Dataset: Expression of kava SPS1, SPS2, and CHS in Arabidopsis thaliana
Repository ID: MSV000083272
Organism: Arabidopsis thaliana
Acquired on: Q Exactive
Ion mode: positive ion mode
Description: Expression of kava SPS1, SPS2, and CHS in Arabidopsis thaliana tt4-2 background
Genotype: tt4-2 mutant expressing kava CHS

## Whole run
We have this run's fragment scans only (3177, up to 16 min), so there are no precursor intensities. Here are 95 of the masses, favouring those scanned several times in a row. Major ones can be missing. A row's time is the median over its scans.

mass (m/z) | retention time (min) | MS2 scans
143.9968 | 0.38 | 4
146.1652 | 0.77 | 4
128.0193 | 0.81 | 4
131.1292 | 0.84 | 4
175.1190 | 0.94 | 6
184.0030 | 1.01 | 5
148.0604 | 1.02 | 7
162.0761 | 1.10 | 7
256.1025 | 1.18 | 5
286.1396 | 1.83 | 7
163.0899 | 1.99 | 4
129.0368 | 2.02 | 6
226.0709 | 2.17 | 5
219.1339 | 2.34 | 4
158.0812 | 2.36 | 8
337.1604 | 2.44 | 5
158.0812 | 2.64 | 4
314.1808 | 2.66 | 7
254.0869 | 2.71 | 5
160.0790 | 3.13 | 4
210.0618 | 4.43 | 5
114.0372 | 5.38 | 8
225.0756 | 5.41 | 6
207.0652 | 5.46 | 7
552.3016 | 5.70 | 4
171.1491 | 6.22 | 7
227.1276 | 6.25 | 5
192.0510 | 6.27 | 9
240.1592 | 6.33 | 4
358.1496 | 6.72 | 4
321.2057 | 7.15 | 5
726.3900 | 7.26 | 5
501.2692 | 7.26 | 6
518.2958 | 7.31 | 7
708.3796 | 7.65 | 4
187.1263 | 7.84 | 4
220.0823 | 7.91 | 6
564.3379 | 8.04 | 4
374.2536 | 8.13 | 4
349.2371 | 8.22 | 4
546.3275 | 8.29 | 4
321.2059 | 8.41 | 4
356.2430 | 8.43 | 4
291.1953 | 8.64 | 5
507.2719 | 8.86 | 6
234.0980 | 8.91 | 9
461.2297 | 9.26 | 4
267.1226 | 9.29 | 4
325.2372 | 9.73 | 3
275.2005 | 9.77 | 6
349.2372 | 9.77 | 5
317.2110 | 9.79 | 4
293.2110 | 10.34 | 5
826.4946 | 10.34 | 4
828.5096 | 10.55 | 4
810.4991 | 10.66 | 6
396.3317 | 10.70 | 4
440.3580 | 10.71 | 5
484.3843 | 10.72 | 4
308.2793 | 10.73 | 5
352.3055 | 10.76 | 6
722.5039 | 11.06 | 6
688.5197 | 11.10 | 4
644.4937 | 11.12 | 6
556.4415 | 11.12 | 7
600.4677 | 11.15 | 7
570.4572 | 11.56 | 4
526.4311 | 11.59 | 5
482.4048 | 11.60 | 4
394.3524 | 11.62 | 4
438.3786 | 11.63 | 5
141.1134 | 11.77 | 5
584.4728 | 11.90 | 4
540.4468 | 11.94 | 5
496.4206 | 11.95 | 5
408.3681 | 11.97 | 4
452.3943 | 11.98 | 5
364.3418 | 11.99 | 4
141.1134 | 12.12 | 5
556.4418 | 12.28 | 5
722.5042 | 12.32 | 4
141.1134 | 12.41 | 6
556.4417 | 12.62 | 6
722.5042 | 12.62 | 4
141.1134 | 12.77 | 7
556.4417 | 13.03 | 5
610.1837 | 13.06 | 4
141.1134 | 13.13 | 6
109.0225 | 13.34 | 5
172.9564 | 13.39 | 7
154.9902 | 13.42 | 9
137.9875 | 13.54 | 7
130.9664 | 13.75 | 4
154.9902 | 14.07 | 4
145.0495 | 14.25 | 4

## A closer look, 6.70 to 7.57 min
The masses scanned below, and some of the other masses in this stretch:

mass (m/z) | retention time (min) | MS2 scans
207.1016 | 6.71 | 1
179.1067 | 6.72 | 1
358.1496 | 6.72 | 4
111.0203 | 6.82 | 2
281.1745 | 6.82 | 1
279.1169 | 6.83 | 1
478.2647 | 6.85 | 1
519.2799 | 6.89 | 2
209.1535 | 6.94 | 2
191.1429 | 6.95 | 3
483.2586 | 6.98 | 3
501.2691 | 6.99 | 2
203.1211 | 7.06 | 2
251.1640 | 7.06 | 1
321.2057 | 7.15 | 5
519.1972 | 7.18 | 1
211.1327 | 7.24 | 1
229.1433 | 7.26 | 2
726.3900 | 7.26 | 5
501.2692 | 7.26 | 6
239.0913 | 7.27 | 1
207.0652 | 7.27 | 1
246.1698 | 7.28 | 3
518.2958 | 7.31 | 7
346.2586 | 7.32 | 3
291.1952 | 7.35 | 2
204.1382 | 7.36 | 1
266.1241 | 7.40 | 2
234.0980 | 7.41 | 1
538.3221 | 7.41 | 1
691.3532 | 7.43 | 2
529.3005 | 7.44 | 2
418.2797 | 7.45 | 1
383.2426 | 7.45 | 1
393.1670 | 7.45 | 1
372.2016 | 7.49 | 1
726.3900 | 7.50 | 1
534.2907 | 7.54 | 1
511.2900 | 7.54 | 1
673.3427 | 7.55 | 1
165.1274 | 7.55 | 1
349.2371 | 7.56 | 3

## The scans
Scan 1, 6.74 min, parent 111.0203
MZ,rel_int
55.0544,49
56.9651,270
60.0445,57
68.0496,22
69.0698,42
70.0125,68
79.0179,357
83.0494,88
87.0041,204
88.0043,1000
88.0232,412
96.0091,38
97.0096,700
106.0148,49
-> Not annotated.

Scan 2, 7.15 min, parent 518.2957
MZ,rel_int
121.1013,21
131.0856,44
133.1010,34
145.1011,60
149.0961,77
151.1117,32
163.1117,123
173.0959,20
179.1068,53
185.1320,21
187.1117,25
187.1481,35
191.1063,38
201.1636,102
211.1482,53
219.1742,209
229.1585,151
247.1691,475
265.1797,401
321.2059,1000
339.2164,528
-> Ion C25H44NO10+, likely [M+NH4]+ of C25H40O10; structure open. Estimated probability 1.00.
Assigned peaks: 131.0856 = C10H11+; 145.1011 = C11H13+; 149.0961 = C10H13O+; 163.1117 = C11H15O+; 179.1068 = C11H15O2+; 201.1636 = C15H21+; 211.1482 = C16H19+; 219.1742 = C15H23O+; 229.1585 = C16H21O+; 247.1691 = C16H23O2+; 265.1797 = C16H25O3+; 321.2059 = C19H29O4+; 339.2164 = C19H31O5+

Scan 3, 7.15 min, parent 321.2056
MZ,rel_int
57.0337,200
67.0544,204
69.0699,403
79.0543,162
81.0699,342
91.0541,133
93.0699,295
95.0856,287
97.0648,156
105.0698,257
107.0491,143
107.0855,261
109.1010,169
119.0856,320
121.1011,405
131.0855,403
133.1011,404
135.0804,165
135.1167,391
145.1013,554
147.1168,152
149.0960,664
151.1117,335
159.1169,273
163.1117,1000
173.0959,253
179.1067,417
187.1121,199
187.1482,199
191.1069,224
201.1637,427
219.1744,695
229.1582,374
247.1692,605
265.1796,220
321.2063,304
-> Composition C19H29O4+; not identified further. May be an in-source fragment. Estimated probability 0.99.
Assigned peaks: 57.0337 = C3H5O+; 67.0544 = C5H7+; 69.0699 = C5H9+; 79.0543 = C6H7+; 81.0699 = C6H9+; 91.0541 = C7H7+; 93.0699 = C7H9+; 95.0856 = C7H11+; 97.0648 = C6H9O+; 105.0698 = C8H9+; 107.0491 = C7H7O+; 107.0855 = C8H11+; 109.1010 = C8H13+; 119.0856 = C9H11+; 121.1011 = C9H13+; 131.0855 = C10H11+; 133.1011 = C10H13+; 135.0804 = C9H11O+; 135.1167 = C10H15+; 145.1013 = C11H13+; 147.1168 = C11H15+; 149.0960 = C10H13O+; 151.1117 = C10H15O+; 159.1169 = C12H15+; 163.1117 = C11H15O+; 173.0959 = C12H13O+; 179.1067 = C11H15O2+; 187.1121 = C13H15O+; 187.1482 = C14H19+; 191.1069 = C12H15O2+; 201.1637 = C15H21+; 219.1744 = C15H23O+; 229.1582 = C16H21O+ (loss of C3H8O3); 247.1692 = C16H23O2+ (loss of C3H6O2); 265.1796 = C16H25O3+ (loss of C3H4O); 321.2063 = precursor

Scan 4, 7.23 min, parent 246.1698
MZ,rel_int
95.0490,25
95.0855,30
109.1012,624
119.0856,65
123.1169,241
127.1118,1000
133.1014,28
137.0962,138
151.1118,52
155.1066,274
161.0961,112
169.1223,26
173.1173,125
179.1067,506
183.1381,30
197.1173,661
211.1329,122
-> Composition C12H24NO4+; not identified further. Estimated probability 1.00.
Assigned peaks: 109.1012 = C8H13+; 119.0856 = C9H11+; 123.1169 = C9H15+; 127.1118 = C8H15O+; 137.0962 = C9H13O+; 151.1118 = C10H15O+; 155.1066 = C9H15O2+ (loss of C3H9NO2); 161.0961 = C11H13O+; 173.1173 = C9H17O3+ (loss of C3H7NO); 179.1067 = C11H15O2+; 197.1173 = C11H17O3+; 211.1329 = C12H19O3+ (loss of H2O + NH3)

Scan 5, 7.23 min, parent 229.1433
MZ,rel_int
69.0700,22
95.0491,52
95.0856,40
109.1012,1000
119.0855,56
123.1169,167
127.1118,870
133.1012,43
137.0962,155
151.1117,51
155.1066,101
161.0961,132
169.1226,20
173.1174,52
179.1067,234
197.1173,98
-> Ion C12H21O4+, likely [M+H]+ of C12H20O4; structure open. Estimated probability 0.99. Likely class: Keto acids and derivatives.
Assigned peaks: 95.0491 = C6H7O+; 109.1012 = C8H13+; 119.0855 = C9H11+; 123.1169 = C9H15+; 127.1118 = C8H15O+; 133.1012 = C10H13+; 137.0962 = C9H13O+ (loss of C3H8O3); 151.1117 = C10H15O+ (loss of C2H6O3); 155.1066 = C9H15O2+ (loss of C3H6O2); 161.0961 = C11H13O+; 173.1174 = C9H17O3+ (loss of C3H4O); 179.1067 = C11H15O2+; 197.1173 = C11H17O3+ (loss of CH4O)

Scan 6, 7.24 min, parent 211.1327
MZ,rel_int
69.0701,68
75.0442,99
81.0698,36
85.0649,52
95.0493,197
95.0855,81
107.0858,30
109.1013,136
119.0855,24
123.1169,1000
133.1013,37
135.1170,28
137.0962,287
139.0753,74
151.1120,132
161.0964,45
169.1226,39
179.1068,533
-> Elutes with scan 5, and the two masses fit one molecule, C12H20O4, as [M+H]+ there and [M+H-H2O]+ here. The ion is then C12H19O3+.
Assigned peaks: 69.0701 = C5H9+; 75.0442 = C3H7O2+; 85.0649 = C5H9O+; 95.0493 = C6H7O+; 95.0855 = C7H11+; 109.1013 = C8H13+; 123.1169 = C9H15+ (loss of C3H4O3); 137.0962 = C9H13O+ (loss of C3H6O2); 139.0753 = C8H11O2+ (loss of C4H8O); 151.1120 = C10H15O+ (loss of C2H4O2); 161.0964 = C11H13O+; 179.1068 = C11H15O2+ (loss of CH4O)

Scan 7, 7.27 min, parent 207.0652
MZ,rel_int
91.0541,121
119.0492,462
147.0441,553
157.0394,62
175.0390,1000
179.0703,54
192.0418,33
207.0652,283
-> Composition C11H11O4+; not identified further. May be an in-source fragment. Estimated probability 1.00.
Assigned peaks: 91.0541 = C7H7+; 119.0492 = C8H7O+ (loss of C3H4O3); 147.0441 = C9H7O2+ (loss of C2H4O2); 175.0390 = C10H7O3+ (loss of CH4O); 179.0703 = C10H11O3+ (loss of CO); 207.0652 = precursor

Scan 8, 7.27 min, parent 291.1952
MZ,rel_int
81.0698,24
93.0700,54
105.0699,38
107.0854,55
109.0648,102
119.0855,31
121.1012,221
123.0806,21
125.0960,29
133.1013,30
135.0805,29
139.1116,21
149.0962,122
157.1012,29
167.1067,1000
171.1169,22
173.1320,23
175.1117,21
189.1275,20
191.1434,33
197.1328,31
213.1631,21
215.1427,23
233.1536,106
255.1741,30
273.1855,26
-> Composition C18H27O3+; not identified further. Estimated probability 1.00.
Assigned peaks: 93.0700 = C7H9+; 107.0854 = C8H11+; 109.0648 = C7H9O+; 121.1012 = C9H13+; 149.0962 = C10H13O+; 167.1067 = C10H15O2+; 233.1536 = C15H21O2+ (loss of C3H6O)

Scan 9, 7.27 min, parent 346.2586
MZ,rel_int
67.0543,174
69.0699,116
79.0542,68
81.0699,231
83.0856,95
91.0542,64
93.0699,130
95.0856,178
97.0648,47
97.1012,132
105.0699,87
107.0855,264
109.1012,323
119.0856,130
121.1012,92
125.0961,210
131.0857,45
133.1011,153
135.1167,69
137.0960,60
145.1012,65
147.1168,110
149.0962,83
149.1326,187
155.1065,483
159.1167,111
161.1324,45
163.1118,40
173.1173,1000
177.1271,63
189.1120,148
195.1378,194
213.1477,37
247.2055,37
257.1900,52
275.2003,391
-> Ion C18H36NO5+, likely [M+NH4]+ of C18H32O5; structure open. Estimated probability 0.99.
Assigned peaks: 67.0543 = C5H7+; 69.0699 = C5H9+; 79.0542 = C6H7+; 81.0699 = C6H9+; 83.0856 = C6H11+; 91.0542 = C7H7+; 93.0699 = C7H9+; 95.0856 = C7H11+; 97.0648 = C6H9O+; 97.1012 = C7H13+; 105.0699 = C8H9+; 107.0855 = C8H11+; 109.1012 = C8H13+; 119.0856 = C9H11+; 121.1012 = C9H13+; 125.0961 = C8H13O+; 131.0857 = C10H11+; 133.1011 = C10H13+; 135.1167 = C10H15+; 137.0960 = C9H13O+; 145.1012 = C11H13+; 147.1168 = C11H15+; 149.0962 = C10H13O+; 149.1326 = C11H17+; 155.1065 = C9H15O2+; 159.1167 = C12H15+; 161.1324 = C12H17+; 163.1118 = C11H15O+; 173.1173 = C9H17O3+; 177.1271 = C12H17O+; 189.1120 = C9H17O4+; 257.1900 = C18H25O+; 275.2003 = C18H27O2+

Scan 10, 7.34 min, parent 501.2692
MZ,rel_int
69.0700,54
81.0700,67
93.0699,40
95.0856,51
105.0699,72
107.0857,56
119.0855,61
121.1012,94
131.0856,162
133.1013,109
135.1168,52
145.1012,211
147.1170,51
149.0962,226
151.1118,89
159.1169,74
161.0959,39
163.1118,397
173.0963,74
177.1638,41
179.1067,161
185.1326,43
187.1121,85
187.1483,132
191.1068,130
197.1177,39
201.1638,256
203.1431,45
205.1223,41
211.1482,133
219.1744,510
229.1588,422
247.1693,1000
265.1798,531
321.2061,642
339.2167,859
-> Comes out with scan 2, and together they fit one molecule, C25H40O10, as [M+NH4]+ there and [M+H]+ here. The ion is then C25H41O10+.
Assigned peaks: 69.0700 = C5H9+; 81.0700 = C6H9+; 93.0699 = C7H9+; 95.0856 = C7H11+; 105.0699 = C8H9+; 107.0857 = C8H11+; 119.0855 = C9H11+; 121.1012 = C9H13+; 131.0856 = C10H11+; 133.1013 = C10H13+; 135.1168 = C10H15+; 145.1012 = C11H13+; 147.1170 = C11H15+; 149.0962 = C10H13O+; 151.1118 = C10H15O+; 159.1169 = C12H15+; 163.1118 = C11H15O+; 173.0963 = C12H13O+; 177.1638 = C13H21+; 179.1067 = C11H15O2+; 185.1326 = C14H17+; 187.1121 = C13H15O+; 187.1483 = C14H19+; 191.1068 = C12H15O2+; 201.1638 = C15H21+; 203.1431 = C14H19O+; 205.1223 = C13H17O2+; 211.1482 = C16H19+; 219.1744 = C15H23O+; 229.1588 = C16H21O+; 247.1693 = C16H23O2+; 265.1798 = C16H25O3+; 321.2061 = C19H29O4+; 339.2167 = C19H31O5+

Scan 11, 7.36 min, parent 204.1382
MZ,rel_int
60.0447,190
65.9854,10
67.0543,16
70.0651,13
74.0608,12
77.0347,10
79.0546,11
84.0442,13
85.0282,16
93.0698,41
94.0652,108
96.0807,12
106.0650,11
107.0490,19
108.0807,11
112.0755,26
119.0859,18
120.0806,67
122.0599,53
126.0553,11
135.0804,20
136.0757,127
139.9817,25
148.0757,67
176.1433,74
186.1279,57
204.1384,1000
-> Composition C13H18NO+; not identified further. Estimated probability 0.99.
Assigned peaks: 60.0447 = C2H6NO+; 67.0543 = C5H7+; 70.0651 = C4H8N+; 74.0608 = C3H8NO+; 79.0546 = C6H7+; 84.0442 = C4H6NO+; 93.0698 = C7H9+; 94.0652 = C6H8N+; 96.0807 = C6H10N+; 106.0650 = C7H8N+ (loss of C6H10O); 107.0490 = C7H7O+ (loss of C6H11N); 108.0807 = C7H10N+ (loss of C6H8O); 112.0755 = C6H10NO+ (loss of C7H8); 119.0859 = C9H11+ (loss of C4H7NO); 120.0806 = C8H10N+ (loss of C5H8O); 122.0599 = C7H8NO+ (loss of C6H10); 135.0804 = C9H11O+ (loss of C4H7N); 136.0757 = C8H10NO+ (loss of C5H8); 148.0757 = C9H10NO+ (loss of C4H8); 176.1433 = C12H18N+ (loss of CO); 186.1279 = C13H16N+ (loss of H2O); 204.1384 = precursor

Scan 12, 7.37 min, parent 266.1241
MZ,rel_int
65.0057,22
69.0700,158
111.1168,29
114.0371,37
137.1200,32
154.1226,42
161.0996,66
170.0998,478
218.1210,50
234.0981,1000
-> Ion formula probably C11H24NO2S2+. Estimated probability 0.58.
Assigned peaks: 69.0700 = C5H9+; 154.1226 = C9H16NO+; 161.0996 = C8H17OS+; 170.0998 = C9H16NS+; 218.1210 = C10H20NO2S+ (loss of CH4S); 234.0981 = C10H20NOS2+ (loss of CH4O)
Chance of each structure for C11H23NO2S2 [M+H]+: 15% COC(=S)NCCCCCCCC[S+](C)[O-] (in silico); 85% not listed

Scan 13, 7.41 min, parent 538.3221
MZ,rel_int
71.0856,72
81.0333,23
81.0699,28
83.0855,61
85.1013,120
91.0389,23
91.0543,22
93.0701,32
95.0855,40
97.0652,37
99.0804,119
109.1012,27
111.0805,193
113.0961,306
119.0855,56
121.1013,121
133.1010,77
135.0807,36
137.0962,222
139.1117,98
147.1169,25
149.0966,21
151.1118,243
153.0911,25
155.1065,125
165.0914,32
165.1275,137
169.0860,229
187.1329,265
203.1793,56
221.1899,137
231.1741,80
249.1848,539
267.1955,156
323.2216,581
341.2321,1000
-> Ion C25H48NO11+, likely [M+NH4]+ of C25H44O11; structure open. Estimated probability 0.92.
Assigned peaks: 71.0856 = C5H11+; 83.0855 = C6H11+; 85.1013 = C6H13+; 95.0855 = C7H11+; 99.0804 = C6H11O+; 111.0805 = C7H11O+; 113.0961 = C7H13O+; 119.0855 = C9H11+; 121.1013 = C9H13+; 133.1010 = C10H13+; 137.0962 = C9H13O+; 139.1117 = C9H15O+; 151.1118 = C10H15O+; 155.1065 = C9H15O2+; 165.1275 = C11H17O+; 169.0860 = C9H13O3+; 187.1329 = C10H19O3+; 203.1793 = C15H23+; 221.1899 = C15H25O+; 231.1741 = C16H23O+; 249.1848 = C16H25O2+; 267.1955 = C16H27O3+; 341.2321 = C19H33O5+

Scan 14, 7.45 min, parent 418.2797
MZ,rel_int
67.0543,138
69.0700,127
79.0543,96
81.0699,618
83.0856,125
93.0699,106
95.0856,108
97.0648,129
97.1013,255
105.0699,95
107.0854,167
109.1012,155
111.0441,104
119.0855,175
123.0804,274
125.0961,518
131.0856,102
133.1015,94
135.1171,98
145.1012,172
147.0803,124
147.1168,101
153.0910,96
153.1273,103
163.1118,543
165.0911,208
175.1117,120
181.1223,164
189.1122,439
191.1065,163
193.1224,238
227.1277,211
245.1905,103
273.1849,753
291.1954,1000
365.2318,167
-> Ion C21H40NO7+, likely [M+NH4]+ of C21H36O7; structure open. Estimated probability 0.98.
Assigned peaks: 67.0543 = C5H7+; 69.0700 = C5H9+; 79.0543 = C6H7+; 81.0699 = C6H9+; 83.0856 = C6H11+; 93.0699 = C7H9+; 95.0856 = C7H11+; 97.0648 = C6H9O+; 97.1013 = C7H13+; 105.0699 = C8H9+; 107.0854 = C8H11+; 109.1012 = C8H13+; 111.0441 = C6H7O2+; 119.0855 = C9H11+; 123.0804 = C8H11O+; 125.0961 = C8H13O+; 131.0856 = C10H11+; 133.1015 = C10H13+; 135.1171 = C10H15+; 145.1012 = C11H13+; 147.0803 = C10H11O+; 147.1168 = C11H15+; 153.0910 = C9H13O2+; 153.1273 = C10H17O+; 163.1118 = C11H15O+; 165.0911 = C10H13O2+; 175.1117 = C12H15O+; 181.1223 = C11H17O2+; 189.1122 = C9H17O4+; 191.1065 = C12H15O2+; 193.1224 = C12H17O2+; 227.1277 = C12H19O4+; 273.1849 = C18H25O2+; 291.1954 = C18H27O3+; 365.2318 = C21H33O5+ (loss of 2 H2O + NH3)

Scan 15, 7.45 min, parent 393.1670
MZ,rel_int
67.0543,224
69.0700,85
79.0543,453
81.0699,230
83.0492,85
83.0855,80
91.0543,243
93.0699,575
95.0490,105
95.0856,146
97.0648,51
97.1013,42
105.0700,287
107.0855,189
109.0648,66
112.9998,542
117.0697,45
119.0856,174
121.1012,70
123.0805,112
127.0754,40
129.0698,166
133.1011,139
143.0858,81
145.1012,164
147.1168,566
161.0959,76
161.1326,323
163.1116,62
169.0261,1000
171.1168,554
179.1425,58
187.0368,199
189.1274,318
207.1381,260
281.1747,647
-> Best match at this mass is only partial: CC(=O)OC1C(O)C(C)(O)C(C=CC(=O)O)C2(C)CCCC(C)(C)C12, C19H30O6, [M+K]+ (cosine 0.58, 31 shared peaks). Formula candidates: C17H30O8P+ 0.44; C22H26NaO5+ 0.18. Low-mass fragments fit 171.1168 C13H15+, 163.1116 C11H15O+, 161.1326 C12H17+, 147.1168 C11H15+, 145.1012 C11H13+, 143.0858 C11H11+, 133.1011 C10H13+, 129.0698 C10H9+, 123.0805 C8H11O+, 121.1012 C9H13+, 119.0856 C9H11+, 109.0648 C7H9O+, 107.0855 C8H11+, 105.0700 C8H9+, 97.0648 C6H9O+, 95.0856 C7H11+, 95.0490 C6H7O+, 93.0699 C7H9+, 91.0543 C7H7+, 83.0855 C6H11+, 83.0492 C5H7O+, 81.0699 C6H9+, 79.0543 C6H7+, 69.0700 C5H9+, 67.0543 C5H7+.

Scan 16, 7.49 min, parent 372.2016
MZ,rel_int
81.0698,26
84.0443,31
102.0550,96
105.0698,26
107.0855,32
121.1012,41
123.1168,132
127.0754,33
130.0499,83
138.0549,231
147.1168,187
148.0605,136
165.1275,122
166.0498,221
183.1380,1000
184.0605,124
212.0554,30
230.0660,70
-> Composition C18H30NO7+; not identified further. Estimated probability 0.95. Likely class: Carboxylic acids and derivatives.
Assigned peaks: 102.0550 = C4H8NO2+; 121.1012 = C9H13+; 123.1168 = C9H15+; 130.0499 = C5H8NO3+; 138.0549 = C7H8NO2+; 147.1168 = C11H15+; 148.0605 = C5H10NO4+; 165.1275 = C11H17O+; 166.0498 = C8H8NO3+; 183.1380 = C11H19O2+; 184.0605 = C8H10NO4+; 230.0660 = C9H12NO6+

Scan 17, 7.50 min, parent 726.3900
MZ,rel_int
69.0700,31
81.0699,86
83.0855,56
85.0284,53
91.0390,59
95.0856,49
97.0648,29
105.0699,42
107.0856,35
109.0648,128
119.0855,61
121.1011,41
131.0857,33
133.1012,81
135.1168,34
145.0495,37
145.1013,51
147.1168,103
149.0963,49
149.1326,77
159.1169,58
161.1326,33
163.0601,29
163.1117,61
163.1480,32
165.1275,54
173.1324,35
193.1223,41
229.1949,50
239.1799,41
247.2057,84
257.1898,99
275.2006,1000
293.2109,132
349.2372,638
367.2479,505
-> Ion C33H60NO16+, likely [M+NH4]+ of C33H56O16; structure open. Estimated probability 0.77.
Assigned peaks: 81.0699 = C6H9+; 83.0855 = C6H11+; 85.0284 = C4H5O2+; 91.0390 = C3H7O3+; 95.0856 = C7H11+; 105.0699 = C8H9+; 109.0648 = C7H9O+; 119.0855 = C9H11+; 121.1011 = C9H13+; 133.1012 = C10H13+; 145.1013 = C11H13+; 147.1168 = C11H15+; 149.0963 = C10H13O+; 149.1326 = C11H17+; 159.1169 = C12H15+; 163.1117 = C11H15O+; 165.1275 = C11H17O+; 193.1223 = C12H17O2+; 229.1949 = C17H25+; 239.1799 = C18H23+; 247.2057 = C17H27O+; 257.1898 = C18H25O+; 275.2006 = C18H27O2+; 293.2109 = C18H29O3+; 349.2372 = C21H33O4+; 367.2479 = C21H35O5+

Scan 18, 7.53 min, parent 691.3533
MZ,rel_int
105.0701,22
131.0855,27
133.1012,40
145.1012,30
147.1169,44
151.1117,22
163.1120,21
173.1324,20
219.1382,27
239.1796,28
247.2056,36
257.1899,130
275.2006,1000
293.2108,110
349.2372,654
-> Appears at about the same time as scan 17, and the two masses fit one molecule, C33H56O16, as [M+NH4]+ there and [M+H-H2O]+ here. From this scan alone: Tentatively CCC=CCC1C(=O)C=CC1CCCCCCCC(=O)OC(CO)COC1OC(COC2OC(CO)C(O)C(O)C2O)C(O)C(O)C1O or a related isomer (C33H54O15, [M+H]+). Estimated probability 0.51.
Assigned peaks: 147.1169 = C11H15+; 257.1899 = C18H25O+; 275.2006 = C18H27O2+; 293.2108 = C18H29O3+; 349.2372 = C21H33O4+

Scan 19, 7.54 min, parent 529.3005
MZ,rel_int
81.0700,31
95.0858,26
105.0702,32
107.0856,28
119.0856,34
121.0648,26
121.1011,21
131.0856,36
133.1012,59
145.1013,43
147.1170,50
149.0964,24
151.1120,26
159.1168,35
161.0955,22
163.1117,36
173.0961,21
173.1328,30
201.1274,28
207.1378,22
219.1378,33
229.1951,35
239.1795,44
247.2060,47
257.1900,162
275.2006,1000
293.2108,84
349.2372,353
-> Ion C27H45O10+, likely [M+H]+ of C27H44O10; structure open. Estimated probability 0.97.
Assigned peaks: 133.1012 = C10H13+; 145.1013 = C11H13+; 147.1170 = C11H15+; 239.1795 = C18H23+; 247.2060 = C17H27O+; 257.1900 = C18H25O+; 275.2006 = C18H27O2+; 293.2108 = C18H29O3+; 349.2372 = C21H33O4+

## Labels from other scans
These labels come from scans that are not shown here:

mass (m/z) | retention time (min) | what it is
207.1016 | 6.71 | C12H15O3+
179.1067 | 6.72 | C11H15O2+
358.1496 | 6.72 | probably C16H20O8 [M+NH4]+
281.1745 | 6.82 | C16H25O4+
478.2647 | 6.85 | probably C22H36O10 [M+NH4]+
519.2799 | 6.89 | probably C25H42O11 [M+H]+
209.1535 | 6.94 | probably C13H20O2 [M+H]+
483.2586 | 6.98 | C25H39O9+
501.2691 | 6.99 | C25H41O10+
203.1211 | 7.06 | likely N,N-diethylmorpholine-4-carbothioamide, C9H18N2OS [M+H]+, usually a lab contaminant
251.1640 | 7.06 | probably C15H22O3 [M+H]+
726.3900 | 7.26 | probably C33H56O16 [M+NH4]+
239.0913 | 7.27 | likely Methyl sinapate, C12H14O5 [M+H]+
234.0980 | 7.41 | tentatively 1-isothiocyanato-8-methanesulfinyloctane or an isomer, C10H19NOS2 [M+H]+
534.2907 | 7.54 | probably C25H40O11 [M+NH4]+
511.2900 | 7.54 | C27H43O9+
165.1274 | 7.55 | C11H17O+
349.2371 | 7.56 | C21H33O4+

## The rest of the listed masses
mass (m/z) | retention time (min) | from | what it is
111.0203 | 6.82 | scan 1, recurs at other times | unassigned (perhaps background, or a peak's tail)
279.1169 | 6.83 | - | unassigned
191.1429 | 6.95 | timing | probably [M+H-H2O]+ of the molecule that gives 209.1535 (C13H20O2)
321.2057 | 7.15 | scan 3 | C19H29O4+
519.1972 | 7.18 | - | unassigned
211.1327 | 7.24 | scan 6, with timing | probably [M+H-H2O]+ of the molecule that gives 229.1433 (C12H20O4)
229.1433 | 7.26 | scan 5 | probably C12H20O4 [M+H]+
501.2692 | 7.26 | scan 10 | probably C25H40O10 [M+H]+
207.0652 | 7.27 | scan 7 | C11H11O4+
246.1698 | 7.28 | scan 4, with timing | probably [M+NH4]+ of the molecule that gives 229.1433 (C12H20O4)
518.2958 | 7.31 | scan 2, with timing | probably [M+NH4]+ of the molecule that gives 501.2692 (C25H40O10)
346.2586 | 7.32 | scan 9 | probably C18H32O5 [M+NH4]+
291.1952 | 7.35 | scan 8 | C18H27O3+
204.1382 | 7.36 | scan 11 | C13H18NO+
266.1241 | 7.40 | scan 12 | tentatively C11H24NO2S2+
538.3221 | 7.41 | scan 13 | probably C25H44O11 [M+NH4]+
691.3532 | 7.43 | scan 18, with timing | tentatively CCC=CCC1C(=O)C=CC1CCCCCCCC(=O)OC(CO)COC1OC(COC2OC(CO)C(O)C(O)C2O)C(O)C(O)C1O or an isomer, C33H54O15 [M+H]+, though it may just be [M+H-H2O]+ of the molecule that gives 726.3900 (C33H56O16)
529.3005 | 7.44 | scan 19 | probably C27H44O10 [M+H]+
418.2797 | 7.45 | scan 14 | probably C21H36O7 [M+NH4]+
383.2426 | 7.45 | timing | probably [M+H-H2O]+ of the molecule that gives 418.2797 (C21H36O7)
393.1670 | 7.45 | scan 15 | unassigned
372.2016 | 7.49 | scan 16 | C18H30NO7+
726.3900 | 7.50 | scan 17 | probably C33H56O16 [M+NH4]+
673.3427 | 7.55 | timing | probably [M+H-2H2O]+ of the molecule that gives 726.3900 (C33H56O16)

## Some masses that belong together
- At 6.94 min, 2 masses probably come from one molecule, C13H20O2: 209.1535 [M+H]+ and 191.1429 [M+H-H2O]+.
- At 7.26 min, 3 masses probably come from one molecule, C12H20O4: 229.1433 [M+H]+, 246.1698 [M+NH4]+ and 211.1327 [M+H-H2O]+.
- At 7.26 min, 2 masses probably come from one molecule, C25H40O10: 501.2692 [M+H]+ and 518.2958 [M+NH4]+.
- At 7.45 min, 2 masses probably come from one molecule, C21H36O7: 418.2797 [M+NH4]+ and 383.2426 [M+H-H2O]+.
- At 7.50 min, 2 masses probably come from one molecule, C33H56O16: 726.3900 [M+NH4]+ and 673.3427 [M+H-2H2O]+.